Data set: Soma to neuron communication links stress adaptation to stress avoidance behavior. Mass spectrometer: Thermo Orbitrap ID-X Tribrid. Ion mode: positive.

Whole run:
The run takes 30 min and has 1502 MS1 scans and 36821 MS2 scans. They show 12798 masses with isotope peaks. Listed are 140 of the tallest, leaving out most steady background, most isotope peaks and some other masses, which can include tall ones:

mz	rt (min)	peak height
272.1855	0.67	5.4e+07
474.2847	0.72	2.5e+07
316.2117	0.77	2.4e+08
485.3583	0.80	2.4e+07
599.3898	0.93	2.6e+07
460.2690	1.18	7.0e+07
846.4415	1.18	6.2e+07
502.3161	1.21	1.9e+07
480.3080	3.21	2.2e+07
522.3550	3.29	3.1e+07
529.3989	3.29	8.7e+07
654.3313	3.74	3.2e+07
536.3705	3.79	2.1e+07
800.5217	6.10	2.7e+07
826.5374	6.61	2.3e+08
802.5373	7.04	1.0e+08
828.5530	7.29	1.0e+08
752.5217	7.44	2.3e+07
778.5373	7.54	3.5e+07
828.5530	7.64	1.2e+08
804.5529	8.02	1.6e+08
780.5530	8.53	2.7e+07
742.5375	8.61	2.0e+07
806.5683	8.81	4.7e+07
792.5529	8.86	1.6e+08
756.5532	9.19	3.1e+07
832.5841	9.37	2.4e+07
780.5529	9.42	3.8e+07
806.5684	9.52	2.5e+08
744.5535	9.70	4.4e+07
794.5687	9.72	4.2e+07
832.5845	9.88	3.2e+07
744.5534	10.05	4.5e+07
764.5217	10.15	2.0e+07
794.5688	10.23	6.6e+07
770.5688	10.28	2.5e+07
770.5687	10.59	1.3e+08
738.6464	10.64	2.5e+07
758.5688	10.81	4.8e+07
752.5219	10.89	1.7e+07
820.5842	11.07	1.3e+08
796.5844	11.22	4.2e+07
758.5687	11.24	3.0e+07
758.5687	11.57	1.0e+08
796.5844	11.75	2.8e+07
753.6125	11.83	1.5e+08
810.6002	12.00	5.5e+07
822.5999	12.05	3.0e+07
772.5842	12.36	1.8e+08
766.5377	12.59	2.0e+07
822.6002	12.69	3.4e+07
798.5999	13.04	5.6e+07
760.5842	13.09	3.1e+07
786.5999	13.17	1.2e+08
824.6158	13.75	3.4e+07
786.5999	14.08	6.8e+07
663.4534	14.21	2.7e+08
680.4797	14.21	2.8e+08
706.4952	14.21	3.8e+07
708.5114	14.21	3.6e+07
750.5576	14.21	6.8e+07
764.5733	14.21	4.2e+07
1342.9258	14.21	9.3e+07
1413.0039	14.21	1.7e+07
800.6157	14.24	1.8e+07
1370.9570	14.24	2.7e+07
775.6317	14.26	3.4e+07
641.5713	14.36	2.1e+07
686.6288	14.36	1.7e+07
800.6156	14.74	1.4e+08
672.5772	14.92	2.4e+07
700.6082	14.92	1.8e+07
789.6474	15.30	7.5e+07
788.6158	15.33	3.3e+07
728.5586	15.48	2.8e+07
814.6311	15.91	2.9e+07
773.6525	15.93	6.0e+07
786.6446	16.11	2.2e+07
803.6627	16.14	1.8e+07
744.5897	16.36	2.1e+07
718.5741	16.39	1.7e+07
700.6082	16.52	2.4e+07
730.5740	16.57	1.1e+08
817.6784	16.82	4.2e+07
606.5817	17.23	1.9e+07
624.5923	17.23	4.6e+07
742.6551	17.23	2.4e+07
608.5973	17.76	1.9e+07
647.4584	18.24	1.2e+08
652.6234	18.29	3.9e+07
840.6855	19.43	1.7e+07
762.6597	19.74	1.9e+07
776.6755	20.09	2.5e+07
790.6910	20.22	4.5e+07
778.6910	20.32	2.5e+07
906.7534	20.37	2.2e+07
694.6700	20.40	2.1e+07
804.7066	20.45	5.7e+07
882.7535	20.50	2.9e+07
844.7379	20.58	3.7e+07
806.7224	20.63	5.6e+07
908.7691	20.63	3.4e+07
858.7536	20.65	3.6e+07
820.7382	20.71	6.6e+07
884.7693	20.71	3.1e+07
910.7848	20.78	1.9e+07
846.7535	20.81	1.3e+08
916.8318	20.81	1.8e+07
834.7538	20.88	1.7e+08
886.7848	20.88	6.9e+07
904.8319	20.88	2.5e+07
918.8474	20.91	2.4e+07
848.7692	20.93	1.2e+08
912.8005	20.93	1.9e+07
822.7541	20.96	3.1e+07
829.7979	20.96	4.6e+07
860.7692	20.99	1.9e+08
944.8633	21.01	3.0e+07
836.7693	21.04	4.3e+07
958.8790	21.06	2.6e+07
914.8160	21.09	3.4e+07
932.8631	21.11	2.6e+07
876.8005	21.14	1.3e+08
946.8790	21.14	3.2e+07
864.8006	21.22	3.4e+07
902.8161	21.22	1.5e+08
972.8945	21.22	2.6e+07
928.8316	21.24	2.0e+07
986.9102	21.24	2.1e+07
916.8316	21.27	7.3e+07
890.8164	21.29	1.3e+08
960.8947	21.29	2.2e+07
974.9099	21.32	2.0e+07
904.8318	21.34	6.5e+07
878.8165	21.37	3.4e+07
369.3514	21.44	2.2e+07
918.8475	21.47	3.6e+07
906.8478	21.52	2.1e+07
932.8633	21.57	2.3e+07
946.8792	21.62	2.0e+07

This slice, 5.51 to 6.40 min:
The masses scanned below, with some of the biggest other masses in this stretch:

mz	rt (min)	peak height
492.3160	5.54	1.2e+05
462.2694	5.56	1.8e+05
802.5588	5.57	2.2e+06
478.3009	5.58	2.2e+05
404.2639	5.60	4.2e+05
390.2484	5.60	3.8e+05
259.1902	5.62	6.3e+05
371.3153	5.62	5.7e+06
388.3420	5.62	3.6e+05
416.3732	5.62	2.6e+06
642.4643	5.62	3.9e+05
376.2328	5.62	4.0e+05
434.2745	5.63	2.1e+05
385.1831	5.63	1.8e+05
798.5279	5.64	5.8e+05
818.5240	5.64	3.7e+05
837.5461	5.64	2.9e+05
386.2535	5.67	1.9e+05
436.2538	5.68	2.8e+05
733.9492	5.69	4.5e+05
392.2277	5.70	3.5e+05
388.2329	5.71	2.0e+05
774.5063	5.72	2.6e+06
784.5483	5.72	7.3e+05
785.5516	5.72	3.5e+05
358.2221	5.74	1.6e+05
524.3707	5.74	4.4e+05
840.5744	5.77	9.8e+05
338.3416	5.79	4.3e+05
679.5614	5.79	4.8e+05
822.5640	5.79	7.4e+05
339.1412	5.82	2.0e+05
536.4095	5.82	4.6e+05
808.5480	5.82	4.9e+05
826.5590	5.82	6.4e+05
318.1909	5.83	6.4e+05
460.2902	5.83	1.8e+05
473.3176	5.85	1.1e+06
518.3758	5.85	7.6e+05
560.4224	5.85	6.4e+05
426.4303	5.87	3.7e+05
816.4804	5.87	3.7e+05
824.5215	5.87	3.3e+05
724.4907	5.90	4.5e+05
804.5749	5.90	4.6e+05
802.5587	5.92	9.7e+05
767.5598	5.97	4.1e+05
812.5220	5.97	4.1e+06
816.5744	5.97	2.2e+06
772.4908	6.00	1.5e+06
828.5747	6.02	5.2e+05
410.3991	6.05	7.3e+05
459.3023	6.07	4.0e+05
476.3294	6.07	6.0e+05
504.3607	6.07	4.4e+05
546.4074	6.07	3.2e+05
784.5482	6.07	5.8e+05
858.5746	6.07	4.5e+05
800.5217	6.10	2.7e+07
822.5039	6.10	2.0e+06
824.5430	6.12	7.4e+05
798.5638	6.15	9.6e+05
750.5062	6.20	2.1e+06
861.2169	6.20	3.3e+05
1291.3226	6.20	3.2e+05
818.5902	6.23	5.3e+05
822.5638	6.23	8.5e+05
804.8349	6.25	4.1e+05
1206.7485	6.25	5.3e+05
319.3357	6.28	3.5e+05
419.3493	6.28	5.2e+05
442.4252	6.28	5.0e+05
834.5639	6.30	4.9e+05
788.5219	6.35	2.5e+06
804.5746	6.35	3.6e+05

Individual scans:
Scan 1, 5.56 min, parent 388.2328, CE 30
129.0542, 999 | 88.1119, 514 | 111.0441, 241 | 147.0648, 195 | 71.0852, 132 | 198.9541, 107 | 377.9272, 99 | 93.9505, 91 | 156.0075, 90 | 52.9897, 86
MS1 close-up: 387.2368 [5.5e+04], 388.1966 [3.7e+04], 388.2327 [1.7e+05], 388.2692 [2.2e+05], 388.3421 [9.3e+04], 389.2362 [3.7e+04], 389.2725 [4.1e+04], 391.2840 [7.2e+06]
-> Best ion formula, uncertain: C19H34NO7+. (p = 0.62) The spectrum may be mixed.
Fragment ions: 71.0852: C5H11+ | 88.1119: C5H14N+ | 111.0441: C6H7O2+ | 129.0542: C6H9O3+ | 147.0648: C6H11O4+

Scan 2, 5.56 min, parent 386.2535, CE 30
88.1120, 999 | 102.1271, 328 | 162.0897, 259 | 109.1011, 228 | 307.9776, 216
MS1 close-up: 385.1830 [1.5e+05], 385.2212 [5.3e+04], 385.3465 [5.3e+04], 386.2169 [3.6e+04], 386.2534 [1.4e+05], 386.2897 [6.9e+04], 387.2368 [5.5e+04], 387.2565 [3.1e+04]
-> Best ion formula, uncertain: C20H36NO6+. (p = 0.72) The spectrum may be mixed.
Fragment ions: 88.1120: C5H14N+ | 102.1271: C6H16N+ | 109.1011: C8H13+

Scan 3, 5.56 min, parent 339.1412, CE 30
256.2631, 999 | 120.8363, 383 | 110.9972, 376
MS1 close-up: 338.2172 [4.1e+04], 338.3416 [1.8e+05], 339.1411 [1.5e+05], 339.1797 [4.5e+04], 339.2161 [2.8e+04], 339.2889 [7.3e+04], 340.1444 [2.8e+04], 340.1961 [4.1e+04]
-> The ion is C15H24NaO7+. Another ion of the same compound would help confirm this. The spectrum may be mixed.

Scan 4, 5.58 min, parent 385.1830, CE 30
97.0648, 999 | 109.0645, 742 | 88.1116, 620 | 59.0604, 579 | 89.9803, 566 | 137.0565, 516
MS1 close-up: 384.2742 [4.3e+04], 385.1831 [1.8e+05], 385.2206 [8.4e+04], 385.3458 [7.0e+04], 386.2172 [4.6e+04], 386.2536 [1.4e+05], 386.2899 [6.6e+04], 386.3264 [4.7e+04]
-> Best ion formula, uncertain: C17H30NaO8+. Another ion of the same compound would help confirm this. (p = 0.74) The spectrum may be mixed.
Fragment ions: 97.0648: C6H9O+ | 109.0645: C7H9O+ | 137.0565: C6H10NaO2+

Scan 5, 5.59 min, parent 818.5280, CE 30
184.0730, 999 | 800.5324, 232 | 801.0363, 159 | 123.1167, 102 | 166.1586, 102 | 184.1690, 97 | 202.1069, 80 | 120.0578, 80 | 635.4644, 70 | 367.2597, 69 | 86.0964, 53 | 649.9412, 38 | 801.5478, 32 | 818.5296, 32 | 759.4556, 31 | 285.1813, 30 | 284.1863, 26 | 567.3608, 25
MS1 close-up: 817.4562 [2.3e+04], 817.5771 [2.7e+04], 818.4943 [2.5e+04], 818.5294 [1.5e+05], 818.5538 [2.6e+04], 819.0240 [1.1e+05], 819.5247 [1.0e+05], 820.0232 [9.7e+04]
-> Best ion formula, uncertain: C44H78NNaO9P+. Another ion of the same compound would help confirm this. (p = 0.74) The spectrum may be mixed.
Fragment ions: 86.0964: C5H12N+ | 123.1167: C9H15+ | 166.1586: C11H20N+ | 184.1690: C11H22NO+ | 202.1069: C9H16NO4+ | 818.5296: C44H78NNaO9P+ precursor

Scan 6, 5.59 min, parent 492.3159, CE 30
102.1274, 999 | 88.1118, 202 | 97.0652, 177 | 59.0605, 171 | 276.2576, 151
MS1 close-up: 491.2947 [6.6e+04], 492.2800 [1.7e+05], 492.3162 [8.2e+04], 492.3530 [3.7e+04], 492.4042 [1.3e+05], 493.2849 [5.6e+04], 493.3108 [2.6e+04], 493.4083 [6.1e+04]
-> Small ions: 102.1274 C6H16N+, 88.1118 C5H14N+, 59.0605 C2H7N2+. Formula: undetermined. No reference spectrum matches. The spectrum may be mixed.

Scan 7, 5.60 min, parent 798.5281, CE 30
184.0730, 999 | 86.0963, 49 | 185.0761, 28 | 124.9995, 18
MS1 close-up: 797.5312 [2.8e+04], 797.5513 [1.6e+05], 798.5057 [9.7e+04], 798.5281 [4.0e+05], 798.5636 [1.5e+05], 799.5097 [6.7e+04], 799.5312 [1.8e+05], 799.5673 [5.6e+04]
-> C43H77NO10P+; most likely C43H76NO10P as [M+H]+. No structure assigned. (p = 0.87).
Possible structures for C43H76NO10P [M+H]+ (probability): CCCCCCCCCCCCCCC(=O)OCC(COP(=O)([O-])OCC[N+](C)(C)C)OC(=O)CCCC=CCC1C=CC(=O)C1C=CC(O)CCCCC: 15% | CCCCCCCCCCCCCCC(=O)OC(COC(=O)CCCC=CCC1C=CC(=O)C1C=CC(O)CCCCC)COP(=O)([O-])OCC[N+](C)(C)C: 7% | other: 78%
Fragment ions: 86.0963: C5H12N+ | 184.0730: C5H15NO4P+

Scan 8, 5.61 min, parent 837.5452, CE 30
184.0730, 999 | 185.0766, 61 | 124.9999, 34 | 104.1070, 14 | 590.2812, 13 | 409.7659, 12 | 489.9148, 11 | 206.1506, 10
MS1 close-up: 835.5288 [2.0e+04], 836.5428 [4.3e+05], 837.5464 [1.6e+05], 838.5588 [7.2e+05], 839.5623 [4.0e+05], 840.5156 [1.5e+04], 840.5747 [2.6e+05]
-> A weak lead: PC 38:7;O2, C46H78NO10P, [M+H]+. The selected precursor is its M+1 isotope peak. (p = 0.67)

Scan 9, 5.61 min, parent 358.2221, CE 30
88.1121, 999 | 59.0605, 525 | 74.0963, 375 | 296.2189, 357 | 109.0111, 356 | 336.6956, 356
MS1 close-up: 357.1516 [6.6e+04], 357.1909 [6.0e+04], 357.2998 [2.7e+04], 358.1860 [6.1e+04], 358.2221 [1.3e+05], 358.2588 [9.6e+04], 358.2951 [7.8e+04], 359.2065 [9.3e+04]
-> Best ion formula, uncertain: C18H32NO6+. Another ion of the same compound would help confirm this. The spectrum may be mixed.

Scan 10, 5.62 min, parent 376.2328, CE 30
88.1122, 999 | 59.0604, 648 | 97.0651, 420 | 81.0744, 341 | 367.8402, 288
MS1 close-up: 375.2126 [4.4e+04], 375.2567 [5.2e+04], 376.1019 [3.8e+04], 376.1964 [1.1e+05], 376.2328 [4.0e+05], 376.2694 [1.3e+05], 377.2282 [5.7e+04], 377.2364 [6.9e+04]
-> The ion is C18H34NO7+. A better scan would help confirm this. (p = 0.92).
Fragment ions: 88.1122: C5H14N+ | 97.0651: C6H9O+

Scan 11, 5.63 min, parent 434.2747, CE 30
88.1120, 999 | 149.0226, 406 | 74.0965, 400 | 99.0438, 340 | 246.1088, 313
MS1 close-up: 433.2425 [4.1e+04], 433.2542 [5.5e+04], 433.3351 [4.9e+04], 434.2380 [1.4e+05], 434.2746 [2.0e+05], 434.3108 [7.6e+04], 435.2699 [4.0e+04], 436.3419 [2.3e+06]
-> Best ion formula, uncertain: C21H40NO8+. A better scan would help confirm this. (p = 0.83) The spectrum may be mixed.
Fragment ions: 74.0965: C4H12N+ | 88.1120: C5H14N+ | 99.0438: C5H7O2+ | 149.0226: C8H5O3+

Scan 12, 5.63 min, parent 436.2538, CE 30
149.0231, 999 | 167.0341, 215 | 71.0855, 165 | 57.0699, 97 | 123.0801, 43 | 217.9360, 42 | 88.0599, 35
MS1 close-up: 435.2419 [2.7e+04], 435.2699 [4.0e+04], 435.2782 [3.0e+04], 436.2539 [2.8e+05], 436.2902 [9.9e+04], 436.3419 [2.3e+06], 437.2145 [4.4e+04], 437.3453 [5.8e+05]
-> Small ions: 71.0855 C5H11+, 57.0699 C4H9+. Formula: undetermined. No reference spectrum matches. The spectrum may be mixed.

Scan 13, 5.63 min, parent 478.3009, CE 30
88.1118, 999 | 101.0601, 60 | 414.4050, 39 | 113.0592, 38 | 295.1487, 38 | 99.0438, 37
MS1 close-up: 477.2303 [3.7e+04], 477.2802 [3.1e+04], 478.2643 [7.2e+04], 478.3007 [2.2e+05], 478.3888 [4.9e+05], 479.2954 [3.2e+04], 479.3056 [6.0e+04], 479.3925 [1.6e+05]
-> Small ions: 88.1118 C5H14N+. Ranked ion formulas (unconfirmed): C23H44NO9+, score 0.79. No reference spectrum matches. The spectrum may be mixed.

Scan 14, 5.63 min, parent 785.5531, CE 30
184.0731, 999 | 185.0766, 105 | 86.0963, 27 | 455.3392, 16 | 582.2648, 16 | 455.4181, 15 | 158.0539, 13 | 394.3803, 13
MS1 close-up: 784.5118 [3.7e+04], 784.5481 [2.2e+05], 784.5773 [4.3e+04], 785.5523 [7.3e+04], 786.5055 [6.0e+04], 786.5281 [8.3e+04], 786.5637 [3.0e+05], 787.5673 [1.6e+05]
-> Best ion formula, uncertain: C43H79NO9P+.

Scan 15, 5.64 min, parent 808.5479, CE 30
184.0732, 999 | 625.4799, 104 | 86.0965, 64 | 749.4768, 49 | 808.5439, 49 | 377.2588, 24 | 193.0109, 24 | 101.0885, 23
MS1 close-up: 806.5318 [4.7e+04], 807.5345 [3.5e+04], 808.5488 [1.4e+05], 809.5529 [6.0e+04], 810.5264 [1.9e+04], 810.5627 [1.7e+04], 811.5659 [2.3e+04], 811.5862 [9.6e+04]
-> Best ion formula, uncertain: C45H79NO9P+.
Fragment ions: 86.0965: C5H12N+ | 184.0732: C5H15NO4P+ | 808.5439: C45H79NO9P+ precursor

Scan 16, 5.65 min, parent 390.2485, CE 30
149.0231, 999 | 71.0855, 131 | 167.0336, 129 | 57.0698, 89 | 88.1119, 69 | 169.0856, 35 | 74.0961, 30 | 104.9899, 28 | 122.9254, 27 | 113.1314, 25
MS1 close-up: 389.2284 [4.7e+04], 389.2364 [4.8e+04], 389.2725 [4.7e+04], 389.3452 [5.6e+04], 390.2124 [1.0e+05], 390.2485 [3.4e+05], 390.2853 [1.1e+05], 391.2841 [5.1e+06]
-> Best ion formula, uncertain: C19H36NO7+. Another ion of the same compound would help confirm this. (p = 0.59).
Fragment ions: 57.0698: C4H9+ | 71.0855: C5H11+ | 88.1119: C5H14N+ | 149.0231: C8H5O3+ | 167.0336: C8H7O4+

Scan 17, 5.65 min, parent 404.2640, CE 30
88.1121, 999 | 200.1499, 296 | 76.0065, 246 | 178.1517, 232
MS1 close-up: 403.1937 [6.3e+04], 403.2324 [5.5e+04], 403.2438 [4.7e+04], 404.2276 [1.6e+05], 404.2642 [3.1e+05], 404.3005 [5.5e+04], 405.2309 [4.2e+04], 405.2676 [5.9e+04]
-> Best ion formula, uncertain: C20H38NO7+. A better scan would help confirm this. (p = 0.89).
Fragment ions: 88.1121: C5H14N+

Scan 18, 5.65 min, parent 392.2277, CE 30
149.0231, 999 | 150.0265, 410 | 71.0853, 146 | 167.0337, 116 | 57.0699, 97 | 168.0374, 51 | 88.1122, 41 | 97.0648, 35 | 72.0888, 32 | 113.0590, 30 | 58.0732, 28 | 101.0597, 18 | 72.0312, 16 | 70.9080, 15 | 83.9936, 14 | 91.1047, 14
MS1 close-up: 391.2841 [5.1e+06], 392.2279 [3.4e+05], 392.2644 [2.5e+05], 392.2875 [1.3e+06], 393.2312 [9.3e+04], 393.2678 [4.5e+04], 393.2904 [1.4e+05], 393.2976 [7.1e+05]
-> Best ion formula, uncertain: C18H34NO8+. Another ion of the same compound would help confirm this. (p = 0.74) The spectrum may be mixed.
Fragment ions: 57.0699: C4H9+ | 71.0853: C5H11+ | 88.1122: C5H14N+ | 149.0231: C8H5O3+ | 167.0337: C8H7O4+

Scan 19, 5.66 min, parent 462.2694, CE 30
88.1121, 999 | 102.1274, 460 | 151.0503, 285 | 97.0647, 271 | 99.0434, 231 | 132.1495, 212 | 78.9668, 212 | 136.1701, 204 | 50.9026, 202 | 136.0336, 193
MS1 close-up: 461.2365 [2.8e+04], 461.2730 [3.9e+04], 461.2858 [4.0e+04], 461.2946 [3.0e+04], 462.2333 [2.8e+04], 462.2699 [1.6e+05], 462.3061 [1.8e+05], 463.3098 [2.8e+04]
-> Small ions: 132.1495 C6H18N3+, 102.1274 C6H16N+, 99.0434 C5H7O2+, 97.0647 C6H9O+, 88.1121 C5H14N+. Formula: undetermined. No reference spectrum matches. The spectrum may be mixed.

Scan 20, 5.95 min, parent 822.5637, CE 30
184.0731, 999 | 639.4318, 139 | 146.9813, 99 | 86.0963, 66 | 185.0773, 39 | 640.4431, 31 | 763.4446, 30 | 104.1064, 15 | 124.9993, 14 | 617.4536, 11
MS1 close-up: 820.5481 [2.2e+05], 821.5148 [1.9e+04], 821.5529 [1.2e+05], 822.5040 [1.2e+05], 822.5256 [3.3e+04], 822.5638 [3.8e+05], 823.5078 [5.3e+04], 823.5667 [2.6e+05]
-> Probably PC 38:6;O, C46H80NO9P, as [M+H]+. (p = 0.88).
Fragment ions: 86.0963: C5H12N+ | 184.0731: C5H15NO4P+

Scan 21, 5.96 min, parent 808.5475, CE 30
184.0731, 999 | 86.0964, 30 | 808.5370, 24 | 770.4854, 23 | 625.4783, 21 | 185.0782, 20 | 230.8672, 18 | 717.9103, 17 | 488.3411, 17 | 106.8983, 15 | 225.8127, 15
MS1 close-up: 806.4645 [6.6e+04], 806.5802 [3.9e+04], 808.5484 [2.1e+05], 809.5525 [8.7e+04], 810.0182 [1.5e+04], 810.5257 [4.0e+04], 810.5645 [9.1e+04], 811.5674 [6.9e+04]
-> Best ion formula, uncertain: C45H79NO9P+.
Fragment ions: 184.0731: C5H15NO4P+

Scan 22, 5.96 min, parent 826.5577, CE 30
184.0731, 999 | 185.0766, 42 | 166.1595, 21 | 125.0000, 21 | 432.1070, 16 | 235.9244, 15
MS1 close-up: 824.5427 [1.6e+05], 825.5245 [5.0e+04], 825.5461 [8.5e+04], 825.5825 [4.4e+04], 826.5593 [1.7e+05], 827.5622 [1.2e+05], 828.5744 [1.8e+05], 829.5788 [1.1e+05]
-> Best ion formula, uncertain: C45H81NO10P+. (p = 0.73). Likely class: Glycerophospholipids.
Possible structures for C45H80NO10P [M+H]+ (probability): CCCCCCCCCCCCCCCCC(=O)OCC(COP(=O)([O-])OCC[N+](C)(C)C)OC(=O)CCCC=CCC1C=CC(=O)C1C=CC(O)CCCCC: 13% | CCCCCCCCCCCCCCCCC(=O)OC(COC(=O)CCCC=CCC1C=CC(=O)C1C=CC(O)CCCCC)COP(=O)([O-])OCC[N+](C)(C)C: 7% | other: 80%
Fragment ions: 184.0731: C5H15NO4P+

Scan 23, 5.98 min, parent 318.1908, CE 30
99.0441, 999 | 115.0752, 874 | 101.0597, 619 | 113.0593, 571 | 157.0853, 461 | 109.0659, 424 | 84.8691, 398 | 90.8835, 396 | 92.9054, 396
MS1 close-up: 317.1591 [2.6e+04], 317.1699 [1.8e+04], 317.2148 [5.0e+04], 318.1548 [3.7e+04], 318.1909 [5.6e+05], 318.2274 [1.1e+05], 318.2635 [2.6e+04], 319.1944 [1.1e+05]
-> C15H28NO6+; most likely C15H24O6 as [M+NH4]+. No structure assigned. A better scan would help confirm this. (p = 0.87).
Fragment ions: 99.0441: C5H7O2+ | 101.0597: C5H9O2+ | 113.0593: C6H9O2+ | 115.0752: C6H11O2+ | 157.0853: C8H13O3+

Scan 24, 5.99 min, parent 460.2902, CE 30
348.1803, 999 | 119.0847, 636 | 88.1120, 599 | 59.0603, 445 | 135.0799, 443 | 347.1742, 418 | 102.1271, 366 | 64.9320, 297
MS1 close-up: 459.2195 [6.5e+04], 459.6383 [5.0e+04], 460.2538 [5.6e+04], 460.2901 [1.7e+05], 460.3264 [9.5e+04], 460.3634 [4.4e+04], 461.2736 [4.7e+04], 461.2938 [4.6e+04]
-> Best ion formula, uncertain: C23H42NO8+. The call may need more than this one scan. The spectrum may be mixed.

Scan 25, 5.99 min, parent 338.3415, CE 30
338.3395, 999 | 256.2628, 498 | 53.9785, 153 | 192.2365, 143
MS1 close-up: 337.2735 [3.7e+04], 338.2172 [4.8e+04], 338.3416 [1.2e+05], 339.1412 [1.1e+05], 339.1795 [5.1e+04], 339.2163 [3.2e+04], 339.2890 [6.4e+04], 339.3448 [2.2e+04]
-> Best ion formula, uncertain: C22H44NO+. (p = 0.85) The spectrum may be mixed.
Fragment ions: 256.2628: C16H34NO+ | 338.3395: C22H44NO+ precursor

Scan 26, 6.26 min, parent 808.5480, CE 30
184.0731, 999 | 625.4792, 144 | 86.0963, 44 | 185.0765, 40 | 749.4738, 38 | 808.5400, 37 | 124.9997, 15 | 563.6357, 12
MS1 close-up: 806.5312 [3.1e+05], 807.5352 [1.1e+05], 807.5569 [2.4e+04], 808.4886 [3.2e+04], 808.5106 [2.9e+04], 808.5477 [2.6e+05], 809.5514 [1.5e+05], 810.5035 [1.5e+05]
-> Best ion formula, uncertain: C45H79NO9P+.
Fragment ions: 86.0963: C5H12N+ | 184.0731: C5H15NO4P+ | 625.4792: C33H70O8P+ | 808.5400: C45H79NO9P+ precursor

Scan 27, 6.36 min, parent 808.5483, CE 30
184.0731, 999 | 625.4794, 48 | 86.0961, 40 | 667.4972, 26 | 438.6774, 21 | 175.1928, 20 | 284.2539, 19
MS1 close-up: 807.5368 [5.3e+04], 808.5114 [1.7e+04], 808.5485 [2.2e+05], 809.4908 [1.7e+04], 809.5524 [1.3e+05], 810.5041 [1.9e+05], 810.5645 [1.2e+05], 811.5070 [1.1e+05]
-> Best ion formula, uncertain: C45H79NO9P+.
Fragment ions: 86.0961: C5H12N+ | 184.0731: C5H15NO4P+ | 625.4794: C33H70O8P+

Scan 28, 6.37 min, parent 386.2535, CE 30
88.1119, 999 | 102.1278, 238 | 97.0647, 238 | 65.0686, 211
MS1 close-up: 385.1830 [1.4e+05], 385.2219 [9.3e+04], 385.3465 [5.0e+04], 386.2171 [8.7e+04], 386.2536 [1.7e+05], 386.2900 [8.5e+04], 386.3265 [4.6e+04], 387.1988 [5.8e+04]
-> Best ion formula, uncertain: C20H36NO6+. (p = 0.77) The spectrum may be mixed.
Fragment ions: 88.1119: C5H14N+ | 97.0647: C6H9O+ | 102.1278: C6H16N+

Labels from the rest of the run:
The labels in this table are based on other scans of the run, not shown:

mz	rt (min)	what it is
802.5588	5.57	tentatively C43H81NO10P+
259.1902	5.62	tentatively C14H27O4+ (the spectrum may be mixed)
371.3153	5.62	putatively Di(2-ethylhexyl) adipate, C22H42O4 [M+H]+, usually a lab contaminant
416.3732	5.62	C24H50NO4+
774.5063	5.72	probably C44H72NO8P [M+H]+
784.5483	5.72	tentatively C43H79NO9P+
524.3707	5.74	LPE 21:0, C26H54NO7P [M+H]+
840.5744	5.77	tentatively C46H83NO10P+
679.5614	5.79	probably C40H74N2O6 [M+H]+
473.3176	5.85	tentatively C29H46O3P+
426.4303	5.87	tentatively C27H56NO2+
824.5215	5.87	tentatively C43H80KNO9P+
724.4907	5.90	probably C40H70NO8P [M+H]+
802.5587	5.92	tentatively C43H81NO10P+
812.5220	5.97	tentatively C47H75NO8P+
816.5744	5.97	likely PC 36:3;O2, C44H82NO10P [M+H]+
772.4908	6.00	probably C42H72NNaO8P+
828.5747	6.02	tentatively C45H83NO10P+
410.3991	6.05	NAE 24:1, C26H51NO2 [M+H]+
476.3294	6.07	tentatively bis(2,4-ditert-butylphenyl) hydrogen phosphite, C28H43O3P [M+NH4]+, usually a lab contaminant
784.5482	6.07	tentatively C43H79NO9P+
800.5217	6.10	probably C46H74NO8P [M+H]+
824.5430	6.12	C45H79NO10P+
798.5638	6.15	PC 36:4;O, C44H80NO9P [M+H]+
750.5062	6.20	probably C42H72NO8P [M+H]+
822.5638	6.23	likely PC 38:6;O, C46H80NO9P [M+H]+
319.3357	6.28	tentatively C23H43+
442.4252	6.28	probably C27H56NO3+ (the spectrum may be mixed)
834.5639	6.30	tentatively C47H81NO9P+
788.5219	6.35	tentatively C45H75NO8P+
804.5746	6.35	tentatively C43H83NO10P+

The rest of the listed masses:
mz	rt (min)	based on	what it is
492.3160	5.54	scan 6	not assigned
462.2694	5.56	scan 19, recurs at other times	not assigned (perhaps background, or a peak's tail)
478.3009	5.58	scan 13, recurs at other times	not assigned (perhaps background, or a peak's tail)
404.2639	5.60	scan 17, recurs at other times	tentatively C20H38NO7+ (perhaps background, or a peak's tail)
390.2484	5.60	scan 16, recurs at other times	tentatively C19H36NO7+ (perhaps background, or a peak's tail)
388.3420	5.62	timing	probably [M+NH4]+ of the molecule that gives 371.3153 (putatively Di(2-ethylhexyl) adipate), usually a lab contaminant
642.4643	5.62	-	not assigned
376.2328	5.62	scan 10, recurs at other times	probably C18H34NO7+ (perhaps background, or a peak's tail)
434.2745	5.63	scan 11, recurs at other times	tentatively C21H40NO8+ (the spectrum may be mixed) (perhaps background, or a peak's tail)
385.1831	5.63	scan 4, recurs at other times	tentatively C17H30NaO8+ (the spectrum may be mixed) (perhaps background, or a peak's tail)
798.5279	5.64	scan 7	probably C43H76NO10P [M+H]+
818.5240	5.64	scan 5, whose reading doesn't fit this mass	not assigned
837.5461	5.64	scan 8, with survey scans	probably an isotope peak of 836.5428
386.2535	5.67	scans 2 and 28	tentatively C20H36NO6+ (the spectrum may be mixed)
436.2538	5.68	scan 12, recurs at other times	not assigned (perhaps background, or a peak's tail)
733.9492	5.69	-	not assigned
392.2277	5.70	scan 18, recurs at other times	tentatively C18H34NO8+ (the spectrum may be mixed) (perhaps background, or a peak's tail)
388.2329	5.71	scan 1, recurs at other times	tentatively C19H34NO7+ (the spectrum may be mixed) (perhaps background, or a peak's tail)
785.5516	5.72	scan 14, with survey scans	probably an isotope peak of 784.5483
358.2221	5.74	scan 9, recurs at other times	tentatively C18H32NO6+ (the spectrum may be mixed) (perhaps background, or a peak's tail)
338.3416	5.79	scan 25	tentatively C22H44NO+ (the spectrum may be mixed)
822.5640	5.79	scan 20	likely PC 38:6;O, C46H80NO9P [M+H]+
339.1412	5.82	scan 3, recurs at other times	probably C15H24NaO7+ (the spectrum may be mixed) (perhaps background, or a peak's tail)
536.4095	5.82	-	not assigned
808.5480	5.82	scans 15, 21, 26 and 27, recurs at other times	tentatively C45H79NO9P+ (perhaps background, or a peak's tail)
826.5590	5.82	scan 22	tentatively C45H81NO10P+
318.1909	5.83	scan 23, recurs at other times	probably C15H24O6 [M+NH4]+ (perhaps background, or a peak's tail)
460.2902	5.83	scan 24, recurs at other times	tentatively C23H42NO8+ (the spectrum may be mixed) (perhaps background, or a peak's tail)
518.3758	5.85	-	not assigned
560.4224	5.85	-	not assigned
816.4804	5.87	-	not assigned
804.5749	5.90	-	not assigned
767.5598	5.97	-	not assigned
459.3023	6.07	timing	probably [M+H]+ of the molecule that gives 476.3294 (C28H43O3P), usually a lab contaminant
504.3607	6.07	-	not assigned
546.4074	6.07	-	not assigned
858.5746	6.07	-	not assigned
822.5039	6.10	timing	probably [M+Na]+ of the molecule that gives 800.5217 (C46H74NO8P)
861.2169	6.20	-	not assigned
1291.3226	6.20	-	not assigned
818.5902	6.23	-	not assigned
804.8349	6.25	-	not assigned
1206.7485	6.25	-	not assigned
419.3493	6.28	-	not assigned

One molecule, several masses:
- At 5.62 min, 2 masses probably come from one molecule, putatively Di(2-ethylhexyl) adipate (C22H42O4), usually a lab contaminant: 371.3153 [M+H]+ and 388.3420 [M+NH4]+.
- At 6.07 min, 2 masses probably come from one molecule, tentatively bis(2,4-ditert-butylphenyl) hydrogen phosphite (C28H43O3P), usually a lab contaminant: 476.3294 [M+NH4]+ and 459.3023 [M+H]+.
- At 6.10 min, 2 masses probably come from one molecule, C46H74NO8P: 800.5217 [M+H]+ and 822.5039 [M+Na]+.